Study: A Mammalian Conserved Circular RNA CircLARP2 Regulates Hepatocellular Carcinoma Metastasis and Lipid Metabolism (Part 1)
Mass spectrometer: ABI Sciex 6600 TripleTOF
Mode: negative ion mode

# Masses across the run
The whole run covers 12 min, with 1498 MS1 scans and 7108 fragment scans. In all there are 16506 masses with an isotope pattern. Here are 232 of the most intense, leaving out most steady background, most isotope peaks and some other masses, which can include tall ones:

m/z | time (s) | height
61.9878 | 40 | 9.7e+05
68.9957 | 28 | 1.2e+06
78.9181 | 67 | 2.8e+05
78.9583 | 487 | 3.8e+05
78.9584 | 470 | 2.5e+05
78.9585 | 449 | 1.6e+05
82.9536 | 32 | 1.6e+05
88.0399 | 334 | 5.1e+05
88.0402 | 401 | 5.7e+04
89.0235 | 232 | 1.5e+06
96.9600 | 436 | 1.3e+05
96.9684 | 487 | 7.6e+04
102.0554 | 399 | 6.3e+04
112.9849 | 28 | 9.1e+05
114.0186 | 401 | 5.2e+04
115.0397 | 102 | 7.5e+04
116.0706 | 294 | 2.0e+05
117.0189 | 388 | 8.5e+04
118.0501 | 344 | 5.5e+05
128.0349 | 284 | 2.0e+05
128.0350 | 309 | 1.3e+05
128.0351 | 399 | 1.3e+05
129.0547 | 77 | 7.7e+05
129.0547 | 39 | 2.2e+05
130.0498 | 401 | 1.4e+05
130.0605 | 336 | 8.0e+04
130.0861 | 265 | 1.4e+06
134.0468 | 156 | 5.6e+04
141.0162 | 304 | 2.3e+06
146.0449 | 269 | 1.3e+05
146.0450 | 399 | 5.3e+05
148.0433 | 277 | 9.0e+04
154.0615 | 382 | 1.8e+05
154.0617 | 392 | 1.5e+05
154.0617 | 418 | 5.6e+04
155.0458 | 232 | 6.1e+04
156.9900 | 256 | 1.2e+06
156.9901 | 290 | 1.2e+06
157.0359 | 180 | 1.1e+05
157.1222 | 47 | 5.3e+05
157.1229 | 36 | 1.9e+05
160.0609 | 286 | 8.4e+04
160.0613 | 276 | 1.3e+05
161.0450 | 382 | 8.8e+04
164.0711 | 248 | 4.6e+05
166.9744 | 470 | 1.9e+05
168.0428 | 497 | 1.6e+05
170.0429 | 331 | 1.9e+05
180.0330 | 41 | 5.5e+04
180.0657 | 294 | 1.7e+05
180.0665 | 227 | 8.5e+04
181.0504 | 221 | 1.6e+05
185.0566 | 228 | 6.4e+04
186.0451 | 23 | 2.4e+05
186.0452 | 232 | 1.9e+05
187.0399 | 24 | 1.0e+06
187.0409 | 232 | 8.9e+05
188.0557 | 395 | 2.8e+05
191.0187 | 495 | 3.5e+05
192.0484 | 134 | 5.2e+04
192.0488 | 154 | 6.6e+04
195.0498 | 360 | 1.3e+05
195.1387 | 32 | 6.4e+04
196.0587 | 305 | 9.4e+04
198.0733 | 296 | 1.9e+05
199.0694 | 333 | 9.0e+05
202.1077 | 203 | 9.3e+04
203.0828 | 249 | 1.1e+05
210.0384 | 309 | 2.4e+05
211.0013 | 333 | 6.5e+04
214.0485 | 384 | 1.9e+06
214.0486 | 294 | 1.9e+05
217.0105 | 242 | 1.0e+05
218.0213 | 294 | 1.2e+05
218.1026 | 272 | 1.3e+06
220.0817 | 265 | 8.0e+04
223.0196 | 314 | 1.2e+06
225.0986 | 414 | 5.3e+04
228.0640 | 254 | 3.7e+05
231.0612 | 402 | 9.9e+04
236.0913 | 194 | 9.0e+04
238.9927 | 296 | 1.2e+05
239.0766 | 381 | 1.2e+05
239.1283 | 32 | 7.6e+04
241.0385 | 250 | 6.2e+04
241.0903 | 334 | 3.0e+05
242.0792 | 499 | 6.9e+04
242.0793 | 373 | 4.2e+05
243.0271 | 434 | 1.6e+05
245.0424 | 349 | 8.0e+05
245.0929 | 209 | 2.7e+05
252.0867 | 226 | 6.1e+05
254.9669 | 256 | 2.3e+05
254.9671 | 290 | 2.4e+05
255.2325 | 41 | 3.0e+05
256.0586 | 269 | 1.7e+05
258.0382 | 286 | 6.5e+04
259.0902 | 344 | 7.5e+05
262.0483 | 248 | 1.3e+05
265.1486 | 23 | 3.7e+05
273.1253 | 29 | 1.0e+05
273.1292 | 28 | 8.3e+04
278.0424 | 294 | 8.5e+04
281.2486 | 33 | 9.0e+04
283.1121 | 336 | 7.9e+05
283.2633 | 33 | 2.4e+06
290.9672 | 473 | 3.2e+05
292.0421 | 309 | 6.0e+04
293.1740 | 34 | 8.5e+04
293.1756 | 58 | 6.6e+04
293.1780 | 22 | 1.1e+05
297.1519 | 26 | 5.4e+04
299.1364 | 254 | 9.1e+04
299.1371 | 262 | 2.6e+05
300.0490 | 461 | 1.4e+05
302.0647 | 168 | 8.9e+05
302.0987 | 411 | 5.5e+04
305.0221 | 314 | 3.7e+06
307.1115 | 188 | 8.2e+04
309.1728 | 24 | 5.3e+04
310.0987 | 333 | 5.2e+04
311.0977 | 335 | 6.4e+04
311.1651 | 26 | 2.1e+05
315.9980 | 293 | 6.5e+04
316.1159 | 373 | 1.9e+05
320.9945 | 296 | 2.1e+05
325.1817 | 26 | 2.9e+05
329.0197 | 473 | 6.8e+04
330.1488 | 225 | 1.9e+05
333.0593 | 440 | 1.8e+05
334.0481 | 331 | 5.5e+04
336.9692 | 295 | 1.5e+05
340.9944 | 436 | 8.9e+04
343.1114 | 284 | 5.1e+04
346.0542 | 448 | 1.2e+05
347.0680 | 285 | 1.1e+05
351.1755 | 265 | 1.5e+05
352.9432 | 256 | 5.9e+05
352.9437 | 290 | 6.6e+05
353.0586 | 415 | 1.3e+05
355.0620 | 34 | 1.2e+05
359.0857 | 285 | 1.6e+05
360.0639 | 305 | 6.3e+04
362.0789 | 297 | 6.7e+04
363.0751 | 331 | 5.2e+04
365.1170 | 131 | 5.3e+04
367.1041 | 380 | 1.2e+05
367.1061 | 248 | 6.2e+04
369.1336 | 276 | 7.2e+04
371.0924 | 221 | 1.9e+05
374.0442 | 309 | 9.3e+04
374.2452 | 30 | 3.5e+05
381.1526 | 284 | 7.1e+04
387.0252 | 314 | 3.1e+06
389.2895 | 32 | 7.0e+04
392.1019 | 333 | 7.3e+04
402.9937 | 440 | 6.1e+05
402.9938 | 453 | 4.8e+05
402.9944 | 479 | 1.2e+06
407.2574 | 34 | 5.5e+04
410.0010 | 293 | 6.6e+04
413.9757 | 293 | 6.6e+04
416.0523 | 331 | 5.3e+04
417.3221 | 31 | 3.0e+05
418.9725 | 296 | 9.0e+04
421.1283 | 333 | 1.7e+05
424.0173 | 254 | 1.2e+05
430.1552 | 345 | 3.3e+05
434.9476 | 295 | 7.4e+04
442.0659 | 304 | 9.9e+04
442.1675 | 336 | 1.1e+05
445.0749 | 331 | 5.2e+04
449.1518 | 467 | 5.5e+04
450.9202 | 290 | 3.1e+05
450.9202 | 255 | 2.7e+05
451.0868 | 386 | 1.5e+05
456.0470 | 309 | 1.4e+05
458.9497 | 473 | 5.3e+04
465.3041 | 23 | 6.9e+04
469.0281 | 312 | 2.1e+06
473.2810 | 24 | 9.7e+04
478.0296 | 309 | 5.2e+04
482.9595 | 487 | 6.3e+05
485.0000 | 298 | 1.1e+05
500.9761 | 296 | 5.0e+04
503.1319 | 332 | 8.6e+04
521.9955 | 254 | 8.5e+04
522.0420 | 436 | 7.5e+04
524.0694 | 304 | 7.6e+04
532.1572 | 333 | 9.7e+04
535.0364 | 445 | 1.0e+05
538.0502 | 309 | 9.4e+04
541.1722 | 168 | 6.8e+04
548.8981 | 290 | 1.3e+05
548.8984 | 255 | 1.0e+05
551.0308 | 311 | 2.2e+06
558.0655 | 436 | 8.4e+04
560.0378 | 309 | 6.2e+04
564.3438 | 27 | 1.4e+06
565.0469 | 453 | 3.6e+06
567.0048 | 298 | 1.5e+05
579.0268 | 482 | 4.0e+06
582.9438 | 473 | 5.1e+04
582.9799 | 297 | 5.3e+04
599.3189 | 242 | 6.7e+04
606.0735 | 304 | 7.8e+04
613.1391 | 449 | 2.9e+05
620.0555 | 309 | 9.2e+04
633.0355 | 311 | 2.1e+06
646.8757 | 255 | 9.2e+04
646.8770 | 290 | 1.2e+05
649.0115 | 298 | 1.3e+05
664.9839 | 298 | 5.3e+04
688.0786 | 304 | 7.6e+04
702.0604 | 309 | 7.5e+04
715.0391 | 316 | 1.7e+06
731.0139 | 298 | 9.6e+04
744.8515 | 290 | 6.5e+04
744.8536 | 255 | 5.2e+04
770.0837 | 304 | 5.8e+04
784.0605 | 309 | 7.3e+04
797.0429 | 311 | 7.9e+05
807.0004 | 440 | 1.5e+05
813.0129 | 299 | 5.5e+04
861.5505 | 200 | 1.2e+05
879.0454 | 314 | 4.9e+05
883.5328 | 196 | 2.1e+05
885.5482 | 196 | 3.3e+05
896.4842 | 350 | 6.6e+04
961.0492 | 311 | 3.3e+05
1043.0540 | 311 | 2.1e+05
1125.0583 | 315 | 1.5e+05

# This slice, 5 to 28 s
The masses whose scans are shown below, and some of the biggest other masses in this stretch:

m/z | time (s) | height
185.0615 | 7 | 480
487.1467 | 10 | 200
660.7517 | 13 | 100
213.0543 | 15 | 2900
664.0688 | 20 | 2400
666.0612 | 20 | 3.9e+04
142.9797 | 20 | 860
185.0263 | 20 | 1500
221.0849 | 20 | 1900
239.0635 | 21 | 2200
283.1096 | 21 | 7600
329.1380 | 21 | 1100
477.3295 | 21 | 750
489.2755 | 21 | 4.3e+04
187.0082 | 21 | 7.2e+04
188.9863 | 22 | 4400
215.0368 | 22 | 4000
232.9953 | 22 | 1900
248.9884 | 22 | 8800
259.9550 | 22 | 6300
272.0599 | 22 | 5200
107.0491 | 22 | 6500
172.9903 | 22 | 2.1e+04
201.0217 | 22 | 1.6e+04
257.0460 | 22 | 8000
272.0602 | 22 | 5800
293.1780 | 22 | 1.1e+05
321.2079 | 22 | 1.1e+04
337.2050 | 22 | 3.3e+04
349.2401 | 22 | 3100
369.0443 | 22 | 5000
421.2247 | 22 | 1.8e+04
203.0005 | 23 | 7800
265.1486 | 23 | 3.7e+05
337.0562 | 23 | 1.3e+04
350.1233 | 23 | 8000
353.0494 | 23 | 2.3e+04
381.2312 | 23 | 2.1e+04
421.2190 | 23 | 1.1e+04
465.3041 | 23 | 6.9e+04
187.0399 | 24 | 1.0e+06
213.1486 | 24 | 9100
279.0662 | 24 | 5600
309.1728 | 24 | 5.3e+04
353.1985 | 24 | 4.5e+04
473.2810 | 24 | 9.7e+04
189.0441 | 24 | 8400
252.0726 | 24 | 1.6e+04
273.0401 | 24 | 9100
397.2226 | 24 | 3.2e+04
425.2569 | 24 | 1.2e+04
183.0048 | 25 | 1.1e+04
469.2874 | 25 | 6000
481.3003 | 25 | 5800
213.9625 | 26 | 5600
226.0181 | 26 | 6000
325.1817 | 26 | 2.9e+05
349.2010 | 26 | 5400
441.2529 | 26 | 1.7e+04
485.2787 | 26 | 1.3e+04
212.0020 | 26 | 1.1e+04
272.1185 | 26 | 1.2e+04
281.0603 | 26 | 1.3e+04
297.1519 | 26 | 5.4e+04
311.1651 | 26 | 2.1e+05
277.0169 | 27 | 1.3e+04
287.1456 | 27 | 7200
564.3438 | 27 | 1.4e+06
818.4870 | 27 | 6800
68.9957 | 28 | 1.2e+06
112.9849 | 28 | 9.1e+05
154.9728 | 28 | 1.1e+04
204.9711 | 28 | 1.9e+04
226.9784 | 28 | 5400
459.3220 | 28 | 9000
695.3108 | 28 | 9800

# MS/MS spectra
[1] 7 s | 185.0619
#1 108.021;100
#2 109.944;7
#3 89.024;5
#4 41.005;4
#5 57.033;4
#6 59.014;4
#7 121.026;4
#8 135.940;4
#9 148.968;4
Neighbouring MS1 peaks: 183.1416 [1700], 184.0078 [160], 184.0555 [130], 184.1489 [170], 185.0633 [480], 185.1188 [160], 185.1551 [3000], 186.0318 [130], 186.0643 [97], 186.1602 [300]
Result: [M-H]- of C12H10O2; best candidate, uncertain: 4-Phenoxyphenol, Oc1ccc(Oc2ccccc2)cc1. Class: Benzene and substituted derivatives. The spectrum may be mixed.
Structure candidates for C12H10O2 [M-H]-, most likely first:
  4-Phenoxyphenol, Oc1ccc(Oc2ccccc2)cc1, p=0.50
  2-phenoxyphenol, Oc1ccccc1Oc1ccccc1, p=0.03
  something else, p=0.47

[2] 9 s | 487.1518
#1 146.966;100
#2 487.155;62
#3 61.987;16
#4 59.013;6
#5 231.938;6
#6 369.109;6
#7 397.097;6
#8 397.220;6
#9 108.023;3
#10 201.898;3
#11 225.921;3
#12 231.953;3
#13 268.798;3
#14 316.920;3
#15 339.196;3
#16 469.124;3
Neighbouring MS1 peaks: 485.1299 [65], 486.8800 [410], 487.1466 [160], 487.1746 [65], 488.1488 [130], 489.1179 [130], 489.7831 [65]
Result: Small ions: 59.013 C2H3O2-. Candidate ion formulas, none certain: C17H32N2O10PS-, score 0.13. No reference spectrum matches.

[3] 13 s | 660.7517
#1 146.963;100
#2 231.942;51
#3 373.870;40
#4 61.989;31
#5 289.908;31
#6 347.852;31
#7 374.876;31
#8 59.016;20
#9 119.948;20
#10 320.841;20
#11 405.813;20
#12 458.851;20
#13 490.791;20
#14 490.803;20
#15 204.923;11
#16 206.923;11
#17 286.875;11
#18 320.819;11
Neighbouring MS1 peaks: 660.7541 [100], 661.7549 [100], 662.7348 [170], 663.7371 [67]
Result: Likely inorganic or metal-containing ion.

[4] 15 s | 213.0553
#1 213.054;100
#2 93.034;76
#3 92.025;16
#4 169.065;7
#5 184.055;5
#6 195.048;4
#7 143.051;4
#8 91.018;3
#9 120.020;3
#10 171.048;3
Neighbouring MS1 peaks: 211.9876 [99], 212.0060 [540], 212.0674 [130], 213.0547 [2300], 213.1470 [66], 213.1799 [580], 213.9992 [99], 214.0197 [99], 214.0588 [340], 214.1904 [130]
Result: Tentatively 4,4'-Dihydroxybenzophenone, O=C(c1ccc(O)cc1)c1ccc(O)cc1 or a related isomer (C13H10O3, [M-H]-). Class: Benzene and substituted derivatives.
Annotated peaks:
  213.054: C13H9O3- (precursor)
  169.065: C12H9O- (CO2 lost)
  143.051: C10H7O- (C3H2O2 lost)
  93.034: C6H5O- (C7H4O2 lost)
Structure candidates for C13H10O3 [M-H]-, most likely first:
  4,4'-Dihydroxybenzophenone, O=C(c1ccc(O)cc1)c1ccc(O)cc1, p=0.37
  (3-hydroxyphenyl)-(4-hydroxyphenyl)methanone, O=C(c1ccc(O)cc1)c1cccc(O)c1, p=0.25
  something else, p=0.38

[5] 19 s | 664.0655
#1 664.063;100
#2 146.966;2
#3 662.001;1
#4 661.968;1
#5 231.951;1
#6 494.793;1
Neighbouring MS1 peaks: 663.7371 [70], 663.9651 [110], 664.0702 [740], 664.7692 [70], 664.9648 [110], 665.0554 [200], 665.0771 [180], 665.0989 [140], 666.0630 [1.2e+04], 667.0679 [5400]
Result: Likely inorganic or metal-containing ion.

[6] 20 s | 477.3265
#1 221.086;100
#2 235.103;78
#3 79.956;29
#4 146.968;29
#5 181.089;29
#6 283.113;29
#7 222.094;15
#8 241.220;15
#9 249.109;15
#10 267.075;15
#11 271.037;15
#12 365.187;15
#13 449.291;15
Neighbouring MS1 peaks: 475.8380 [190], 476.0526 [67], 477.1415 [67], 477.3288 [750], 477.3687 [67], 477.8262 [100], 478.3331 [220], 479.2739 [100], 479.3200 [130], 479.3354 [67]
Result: Best ion formula, uncertain: C28H45O6-. A better scan would help confirm this. Some main peaks are unassigned, so the spectrum may be mixed.

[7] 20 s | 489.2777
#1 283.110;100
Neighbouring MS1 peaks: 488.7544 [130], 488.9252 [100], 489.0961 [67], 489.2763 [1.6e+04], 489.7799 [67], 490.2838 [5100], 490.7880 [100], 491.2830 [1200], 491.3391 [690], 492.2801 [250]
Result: Likely formula C28H43O5P ([M-H]-, ion C28H42O5P-).
Annotated peaks:
  283.110: C14H20O4P-

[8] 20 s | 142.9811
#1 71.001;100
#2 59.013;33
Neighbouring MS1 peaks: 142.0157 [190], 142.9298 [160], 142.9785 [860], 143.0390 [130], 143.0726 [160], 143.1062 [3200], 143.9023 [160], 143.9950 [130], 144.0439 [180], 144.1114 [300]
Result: Best ion formula, uncertain: C5H3O3S-. Another ion of the same compound would help confirm this. Some main peaks are unassigned, so the spectrum may be mixed. The spectrum may be mixed.

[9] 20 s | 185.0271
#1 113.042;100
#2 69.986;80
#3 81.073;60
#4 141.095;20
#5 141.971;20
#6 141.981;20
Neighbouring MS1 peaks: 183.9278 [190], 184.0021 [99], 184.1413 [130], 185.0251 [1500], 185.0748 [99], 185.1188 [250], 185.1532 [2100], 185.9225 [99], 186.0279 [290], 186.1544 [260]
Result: Best ion formula, uncertain: C8H9O3S-. A better scan would help confirm this. Some main peaks are unassigned, so the spectrum may be mixed. The spectrum may be mixed.

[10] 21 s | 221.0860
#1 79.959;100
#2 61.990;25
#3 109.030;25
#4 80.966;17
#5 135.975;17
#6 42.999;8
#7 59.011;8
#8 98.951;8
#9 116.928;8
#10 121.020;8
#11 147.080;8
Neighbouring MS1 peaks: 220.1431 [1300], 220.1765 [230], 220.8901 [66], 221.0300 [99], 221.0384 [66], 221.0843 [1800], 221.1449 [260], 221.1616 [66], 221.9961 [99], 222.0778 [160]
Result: Candidate ion formulas, none certain: C9H17O4S-, score 0.31. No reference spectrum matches.

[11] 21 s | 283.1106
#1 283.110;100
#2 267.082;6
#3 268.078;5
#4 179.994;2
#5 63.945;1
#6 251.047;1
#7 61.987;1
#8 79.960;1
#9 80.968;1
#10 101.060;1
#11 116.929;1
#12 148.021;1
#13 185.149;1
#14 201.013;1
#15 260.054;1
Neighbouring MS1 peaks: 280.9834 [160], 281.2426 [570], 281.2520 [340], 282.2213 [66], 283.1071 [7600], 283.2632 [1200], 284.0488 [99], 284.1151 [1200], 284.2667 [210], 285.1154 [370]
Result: Appears at about the same time as scan 7, which has this ion among its fragments, so it may be a piece broken off in the ion source. Going by this scan only: Best ion formula, uncertain: C16H15N2O3-. A better scan would help confirm this.

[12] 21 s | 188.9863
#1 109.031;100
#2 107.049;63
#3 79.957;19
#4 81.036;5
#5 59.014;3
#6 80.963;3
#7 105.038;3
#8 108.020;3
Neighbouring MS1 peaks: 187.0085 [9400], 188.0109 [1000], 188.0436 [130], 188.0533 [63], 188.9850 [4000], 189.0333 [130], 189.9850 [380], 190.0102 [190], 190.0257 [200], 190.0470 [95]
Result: Composition C6H5O5S-; not identified further. A better scan would help confirm this. Some main peaks are unassigned, so the spectrum may be mixed.

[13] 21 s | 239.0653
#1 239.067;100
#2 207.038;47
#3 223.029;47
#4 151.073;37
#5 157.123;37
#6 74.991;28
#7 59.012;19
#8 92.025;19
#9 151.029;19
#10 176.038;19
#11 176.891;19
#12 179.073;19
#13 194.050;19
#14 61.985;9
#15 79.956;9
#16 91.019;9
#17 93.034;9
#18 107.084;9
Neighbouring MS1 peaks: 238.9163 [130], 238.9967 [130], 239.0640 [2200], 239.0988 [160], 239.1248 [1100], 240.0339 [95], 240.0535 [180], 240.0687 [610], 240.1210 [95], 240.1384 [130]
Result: Composition C10H11N2O5-; not identified further. A better scan would help confirm this. Some main peaks are unassigned, so the spectrum may be mixed.

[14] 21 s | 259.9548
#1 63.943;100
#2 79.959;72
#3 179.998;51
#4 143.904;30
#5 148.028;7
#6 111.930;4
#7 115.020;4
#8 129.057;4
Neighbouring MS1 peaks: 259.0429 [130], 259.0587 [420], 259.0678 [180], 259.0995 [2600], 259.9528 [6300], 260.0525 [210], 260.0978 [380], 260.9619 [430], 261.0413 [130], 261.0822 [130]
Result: Likely inorganic or metal-containing ion.

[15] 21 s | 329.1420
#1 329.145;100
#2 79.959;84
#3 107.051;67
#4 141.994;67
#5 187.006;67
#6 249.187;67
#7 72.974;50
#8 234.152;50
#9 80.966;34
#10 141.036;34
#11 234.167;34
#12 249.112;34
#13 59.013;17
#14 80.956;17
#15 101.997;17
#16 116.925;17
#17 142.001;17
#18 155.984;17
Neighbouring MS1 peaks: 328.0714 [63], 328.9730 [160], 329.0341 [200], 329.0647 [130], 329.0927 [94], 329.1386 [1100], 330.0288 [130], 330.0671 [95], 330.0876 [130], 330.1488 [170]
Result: Mass differences fit SO3 to 249.187. Small ions: 59.013 C2H3O2-. Candidate ion formulas, none certain: C16H25O5S-, score 0.17. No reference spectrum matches.

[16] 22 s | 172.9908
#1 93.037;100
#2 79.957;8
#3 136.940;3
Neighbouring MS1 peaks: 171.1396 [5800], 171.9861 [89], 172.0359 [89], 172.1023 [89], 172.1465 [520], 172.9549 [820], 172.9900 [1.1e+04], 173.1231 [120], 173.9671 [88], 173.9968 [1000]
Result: Composition C6H5O4S-; not identified further. A better scan would help confirm this. Some main peaks are unassigned, so the spectrum may be mixed.

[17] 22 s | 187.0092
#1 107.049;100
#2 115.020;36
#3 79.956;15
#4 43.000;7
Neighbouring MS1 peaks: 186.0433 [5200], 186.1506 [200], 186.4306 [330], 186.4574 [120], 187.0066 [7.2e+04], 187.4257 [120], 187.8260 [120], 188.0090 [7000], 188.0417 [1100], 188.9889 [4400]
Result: [M-H]- of C7H8O4S, probably p-Cresol sulfate, Cc1ccc(OS(=O)(=O)O)cc1. Class: Organic sulfuric acids and derivatives.
Annotated peaks:
  107.049: C7H7O- (piece *Oc1ccc(C)cc1)
Structure candidates for C7H8O4S [M-H]-, most likely first:
  p-Cresol sulfate, Cc1ccc(OS(=O)(=O)O)cc1, p=0.70
  o-cresol sulfate, Cc1ccccc1OS(=O)(=O)O, p=0.05
  something else, p=0.25

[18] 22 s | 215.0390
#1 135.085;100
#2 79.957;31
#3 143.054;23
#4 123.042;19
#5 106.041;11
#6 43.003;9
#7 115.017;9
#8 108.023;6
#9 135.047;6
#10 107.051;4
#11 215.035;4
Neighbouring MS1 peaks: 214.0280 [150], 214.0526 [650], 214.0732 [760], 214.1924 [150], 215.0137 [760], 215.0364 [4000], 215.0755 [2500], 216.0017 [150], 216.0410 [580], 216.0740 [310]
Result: Likely formula C9H12O4S ([M-H]-, ion C9H11O4S-). Some main peaks are unassigned, so the spectrum may be mixed.

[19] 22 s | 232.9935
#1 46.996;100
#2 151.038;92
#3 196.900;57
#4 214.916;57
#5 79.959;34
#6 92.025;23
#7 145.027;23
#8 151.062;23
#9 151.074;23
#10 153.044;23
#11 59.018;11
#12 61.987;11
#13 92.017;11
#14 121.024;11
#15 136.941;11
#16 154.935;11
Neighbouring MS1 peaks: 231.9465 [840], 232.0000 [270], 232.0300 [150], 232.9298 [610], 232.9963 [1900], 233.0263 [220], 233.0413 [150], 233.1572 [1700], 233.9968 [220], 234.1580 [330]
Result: Best ion formula, uncertain: C8H7O6S-. What was isolated is the M+2 isotope of that ion. The spectrum may be mixed.

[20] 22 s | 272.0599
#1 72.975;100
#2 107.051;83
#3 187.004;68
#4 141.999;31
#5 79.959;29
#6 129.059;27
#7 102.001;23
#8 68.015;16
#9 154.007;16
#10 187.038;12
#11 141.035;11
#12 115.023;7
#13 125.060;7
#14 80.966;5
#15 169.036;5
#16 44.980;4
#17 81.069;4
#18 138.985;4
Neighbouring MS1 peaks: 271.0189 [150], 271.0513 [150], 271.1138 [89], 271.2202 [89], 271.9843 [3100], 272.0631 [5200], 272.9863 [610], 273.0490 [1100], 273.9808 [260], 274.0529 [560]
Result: Small ions: 68.015 C3H2NO-. Candidate ion formulas, none certain: C11H14NO5S-, score 0.49. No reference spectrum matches.

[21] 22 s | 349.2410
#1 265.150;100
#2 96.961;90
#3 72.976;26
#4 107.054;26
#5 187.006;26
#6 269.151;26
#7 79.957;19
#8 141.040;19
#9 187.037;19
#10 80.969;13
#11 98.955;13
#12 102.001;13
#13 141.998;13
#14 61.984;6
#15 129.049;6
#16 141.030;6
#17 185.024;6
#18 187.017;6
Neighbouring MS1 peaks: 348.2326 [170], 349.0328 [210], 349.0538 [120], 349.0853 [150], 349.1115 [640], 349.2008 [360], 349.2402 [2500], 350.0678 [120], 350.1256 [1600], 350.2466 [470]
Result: Small ions: 141.030 C5H5N2O3-. Candidate ion formulas, none certain: C18H37O4S-, score 0.36. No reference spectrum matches.

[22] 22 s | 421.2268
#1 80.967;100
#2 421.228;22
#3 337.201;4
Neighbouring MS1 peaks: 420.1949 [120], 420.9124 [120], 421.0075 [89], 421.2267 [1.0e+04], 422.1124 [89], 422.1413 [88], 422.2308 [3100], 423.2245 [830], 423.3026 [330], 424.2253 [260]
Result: Composition C20H37O7S-; not identified further. A better scan would help confirm this. Some main peaks are unassigned, so the spectrum may be mixed.

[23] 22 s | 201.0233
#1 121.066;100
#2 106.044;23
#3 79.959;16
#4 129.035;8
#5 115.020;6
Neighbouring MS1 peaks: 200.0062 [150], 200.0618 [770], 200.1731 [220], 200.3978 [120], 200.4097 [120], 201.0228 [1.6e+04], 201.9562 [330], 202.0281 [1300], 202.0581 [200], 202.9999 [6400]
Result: Likely formula C8H10O4S ([M-H]-, ion C8H9O4S-).
Annotated peaks:
  121.066: C8H9O- (SO3 lost)
Structure candidates for C8H10O4S [M-H]-, most likely first:
  4-ethylphenyl hydrogen sulfate, CCc1ccc(OS(=O)(=O)O)cc1, p=0.20
  3-ethylphenyl sulfate, CCc1cccc(OS(=O)(=O)O)c1, p=0.05
  2,5-dimethylphenyl hydrogen sulfate, Cc1ccc(C)c(OS(=O)(=O)O)c1, p=0.03
  something else, p=0.72

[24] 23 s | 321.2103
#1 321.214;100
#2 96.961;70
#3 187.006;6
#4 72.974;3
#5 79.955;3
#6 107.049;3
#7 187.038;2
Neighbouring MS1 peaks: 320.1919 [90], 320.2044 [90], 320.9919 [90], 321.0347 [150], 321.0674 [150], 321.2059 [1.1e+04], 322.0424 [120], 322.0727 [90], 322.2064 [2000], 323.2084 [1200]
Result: Candidate ion formulas, none certain: C16H33O4S-, score 0.52. If right, neutral C16H34O4S, [M-H]-. Assuming C16H33O4S-: fragment formulas: 107.049 C7H7O-, 96.961 HO4S-, 72.974 C2HOS-. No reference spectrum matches.

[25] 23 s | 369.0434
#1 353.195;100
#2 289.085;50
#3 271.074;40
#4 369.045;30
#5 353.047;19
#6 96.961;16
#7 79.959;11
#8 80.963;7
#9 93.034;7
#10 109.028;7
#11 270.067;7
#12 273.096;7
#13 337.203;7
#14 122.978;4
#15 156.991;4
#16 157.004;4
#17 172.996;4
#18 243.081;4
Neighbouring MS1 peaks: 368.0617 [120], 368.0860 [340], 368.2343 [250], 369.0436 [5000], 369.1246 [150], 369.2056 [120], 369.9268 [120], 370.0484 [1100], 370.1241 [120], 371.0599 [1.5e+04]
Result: Best ion formula, uncertain: C19H13O6S-.

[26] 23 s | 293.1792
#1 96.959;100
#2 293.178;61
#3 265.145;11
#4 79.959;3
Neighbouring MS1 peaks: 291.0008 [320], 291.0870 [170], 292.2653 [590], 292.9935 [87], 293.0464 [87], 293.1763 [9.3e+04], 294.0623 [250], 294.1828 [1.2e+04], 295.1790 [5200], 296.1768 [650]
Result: Likely formula C14H30O4S ([M-H]-, ion C14H29O4S-). Class: Organic sulfuric acids and derivatives.
Annotated peaks:
  293.178: C14H29O4S- (precursor)
  265.145: C12H25O4S- (C2H4 lost)
  96.959: HO4S- (C14H28 lost)
Structure candidates for C14H30O4S [M-H]-, most likely first:
  sodium-tetradecyl-sulfate, CCCCC(CC)CCC(CC(C)C)OS(=O)(=O)O, p=0.16
  Myristyl sulfate, CCCCCCCCCCCCCCOS(=O)(=O)O, p=0.04
  something else, p=0.80

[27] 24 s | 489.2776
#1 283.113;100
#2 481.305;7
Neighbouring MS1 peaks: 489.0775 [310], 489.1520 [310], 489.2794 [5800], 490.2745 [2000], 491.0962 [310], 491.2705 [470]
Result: Likely formula C28H43O5P ([M-H]-, ion C28H42O5P-). A better scan would help confirm this.
Annotated peaks:
  283.113: C14H20O4P-

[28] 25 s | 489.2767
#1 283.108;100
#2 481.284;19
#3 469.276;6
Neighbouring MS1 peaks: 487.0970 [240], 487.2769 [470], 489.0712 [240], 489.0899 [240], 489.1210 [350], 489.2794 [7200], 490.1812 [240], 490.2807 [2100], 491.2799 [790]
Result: Likely formula C28H43O5P ([M-H]-, ion C28H42O5P-). A better scan would help confirm this.
Annotated peaks:
  283.108: C14H20O4P-

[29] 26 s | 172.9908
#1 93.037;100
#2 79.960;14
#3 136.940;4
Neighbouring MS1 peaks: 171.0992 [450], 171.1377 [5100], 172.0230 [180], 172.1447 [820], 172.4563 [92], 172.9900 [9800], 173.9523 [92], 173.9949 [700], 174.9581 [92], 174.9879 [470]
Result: Composition C6H5O4S-; not identified further. A better scan would help confirm this. Some main peaks are unassigned, so the spectrum may be mixed.

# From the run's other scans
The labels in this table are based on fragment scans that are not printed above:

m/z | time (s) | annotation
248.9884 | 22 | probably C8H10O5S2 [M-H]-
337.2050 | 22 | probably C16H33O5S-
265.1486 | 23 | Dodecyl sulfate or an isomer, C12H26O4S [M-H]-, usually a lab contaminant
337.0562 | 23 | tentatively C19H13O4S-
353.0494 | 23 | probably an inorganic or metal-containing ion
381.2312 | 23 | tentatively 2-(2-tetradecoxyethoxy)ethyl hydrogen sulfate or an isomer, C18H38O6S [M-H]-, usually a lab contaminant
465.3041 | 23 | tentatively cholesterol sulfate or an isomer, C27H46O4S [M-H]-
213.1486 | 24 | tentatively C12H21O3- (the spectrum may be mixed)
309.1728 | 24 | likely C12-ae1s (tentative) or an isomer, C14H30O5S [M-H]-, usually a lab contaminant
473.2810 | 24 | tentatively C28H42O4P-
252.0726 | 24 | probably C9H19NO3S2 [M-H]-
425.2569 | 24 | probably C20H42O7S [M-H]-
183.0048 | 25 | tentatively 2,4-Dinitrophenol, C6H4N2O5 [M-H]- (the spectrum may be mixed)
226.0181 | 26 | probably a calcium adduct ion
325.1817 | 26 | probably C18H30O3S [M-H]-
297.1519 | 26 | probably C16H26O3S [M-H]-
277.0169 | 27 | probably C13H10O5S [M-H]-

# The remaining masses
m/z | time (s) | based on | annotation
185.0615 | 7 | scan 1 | tentatively 4-Phenoxyphenol, C12H10O2 [M-H]- (the spectrum may be mixed)
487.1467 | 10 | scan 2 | unassigned
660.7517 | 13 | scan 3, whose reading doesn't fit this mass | unassigned
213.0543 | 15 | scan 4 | tentatively 4,4'-Dihydroxybenzophenone or an isomer, C13H10O3 [M-H]-, usually a lab contaminant
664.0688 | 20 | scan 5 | probably an inorganic or metal-containing ion
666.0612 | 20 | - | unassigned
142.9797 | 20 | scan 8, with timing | probably [M-H]- of the molecule that gives 188.9863 (C5H4O3S)
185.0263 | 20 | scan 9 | tentatively C8H9O3S- (the spectrum may be mixed)
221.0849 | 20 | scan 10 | unassigned
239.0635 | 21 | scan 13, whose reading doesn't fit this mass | unassigned
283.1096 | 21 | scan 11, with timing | C16H15N2O3-, probably an in-source fragment of the molecule that gives 489.2755 (C28H43O5P)
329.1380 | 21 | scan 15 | unassigned
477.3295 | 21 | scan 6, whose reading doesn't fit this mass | unassigned
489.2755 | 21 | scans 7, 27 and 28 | probably C28H43O5P [M-H]-
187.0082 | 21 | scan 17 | likely p-Cresol sulfate, C7H8O4S [M-H]-
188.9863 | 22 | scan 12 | probably C6H5O5S- (the spectrum may be mixed), which with 142.9797 and 203.0005 fits [M+HCOO]- of C5H4O3S
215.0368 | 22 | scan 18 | probably C9H12O4S [M-H]- (the spectrum may be mixed)
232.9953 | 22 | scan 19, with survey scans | probably an isotope peak of 230.9985
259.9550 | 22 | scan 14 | probably an inorganic or metal-containing ion
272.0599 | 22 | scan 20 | unassigned
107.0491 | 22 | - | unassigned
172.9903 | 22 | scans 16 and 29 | probably C6H5O4S- (the spectrum may be mixed)
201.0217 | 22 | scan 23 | probably C8H10O4S [M-H]-
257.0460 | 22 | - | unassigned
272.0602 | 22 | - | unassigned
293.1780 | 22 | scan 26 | probably C14H30O4S [M-H]-
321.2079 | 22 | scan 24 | unassigned
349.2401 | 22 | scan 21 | unassigned
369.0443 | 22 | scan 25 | tentatively C19H13O6S-
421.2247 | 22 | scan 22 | probably C20H37O7S- (the spectrum may be mixed)
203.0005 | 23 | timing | probably [M+CH3COO]- of the molecule that gives 188.9863 (C5H4O3S)
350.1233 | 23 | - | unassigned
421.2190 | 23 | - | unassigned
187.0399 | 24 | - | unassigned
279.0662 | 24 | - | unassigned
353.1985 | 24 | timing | probably [M+CH3COO]- of the molecule that gives 293.1780 (C14H30O4S)
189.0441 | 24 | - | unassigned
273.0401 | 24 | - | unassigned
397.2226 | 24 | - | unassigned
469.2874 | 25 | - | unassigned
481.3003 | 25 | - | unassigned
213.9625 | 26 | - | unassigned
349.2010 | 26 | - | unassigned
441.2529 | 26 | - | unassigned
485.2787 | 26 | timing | probably [M+CH3COO]- of the molecule that gives 425.2569 (C20H42O7S)
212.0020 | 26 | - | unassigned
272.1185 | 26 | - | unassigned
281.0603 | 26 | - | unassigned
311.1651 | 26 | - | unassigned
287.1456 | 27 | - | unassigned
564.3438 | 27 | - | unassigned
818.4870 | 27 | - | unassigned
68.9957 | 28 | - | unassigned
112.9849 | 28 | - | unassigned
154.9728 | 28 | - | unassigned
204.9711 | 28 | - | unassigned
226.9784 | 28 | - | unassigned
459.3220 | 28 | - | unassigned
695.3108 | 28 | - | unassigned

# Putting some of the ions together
- At 21 s, 2 masses probably come from one molecule, C28H43O5P: 489.2755 [M-H]- and 283.1096 fragment.
- At 22 s, 3 masses probably come from one molecule, C5H4O3S: 188.9863 [M+HCOO]-, 142.9797 [M-H]- and 203.0005 [M+CH3COO]-.
- At 22 s, 2 masses probably come from one molecule, C14H30O4S: 293.1780 [M-H]- and 353.1985 [M+CH3COO]-.
- At 24 s, 2 masses probably come from one molecule, C20H42O7S: 425.2569 [M-H]- and 485.2787 [M+CH3COO]-.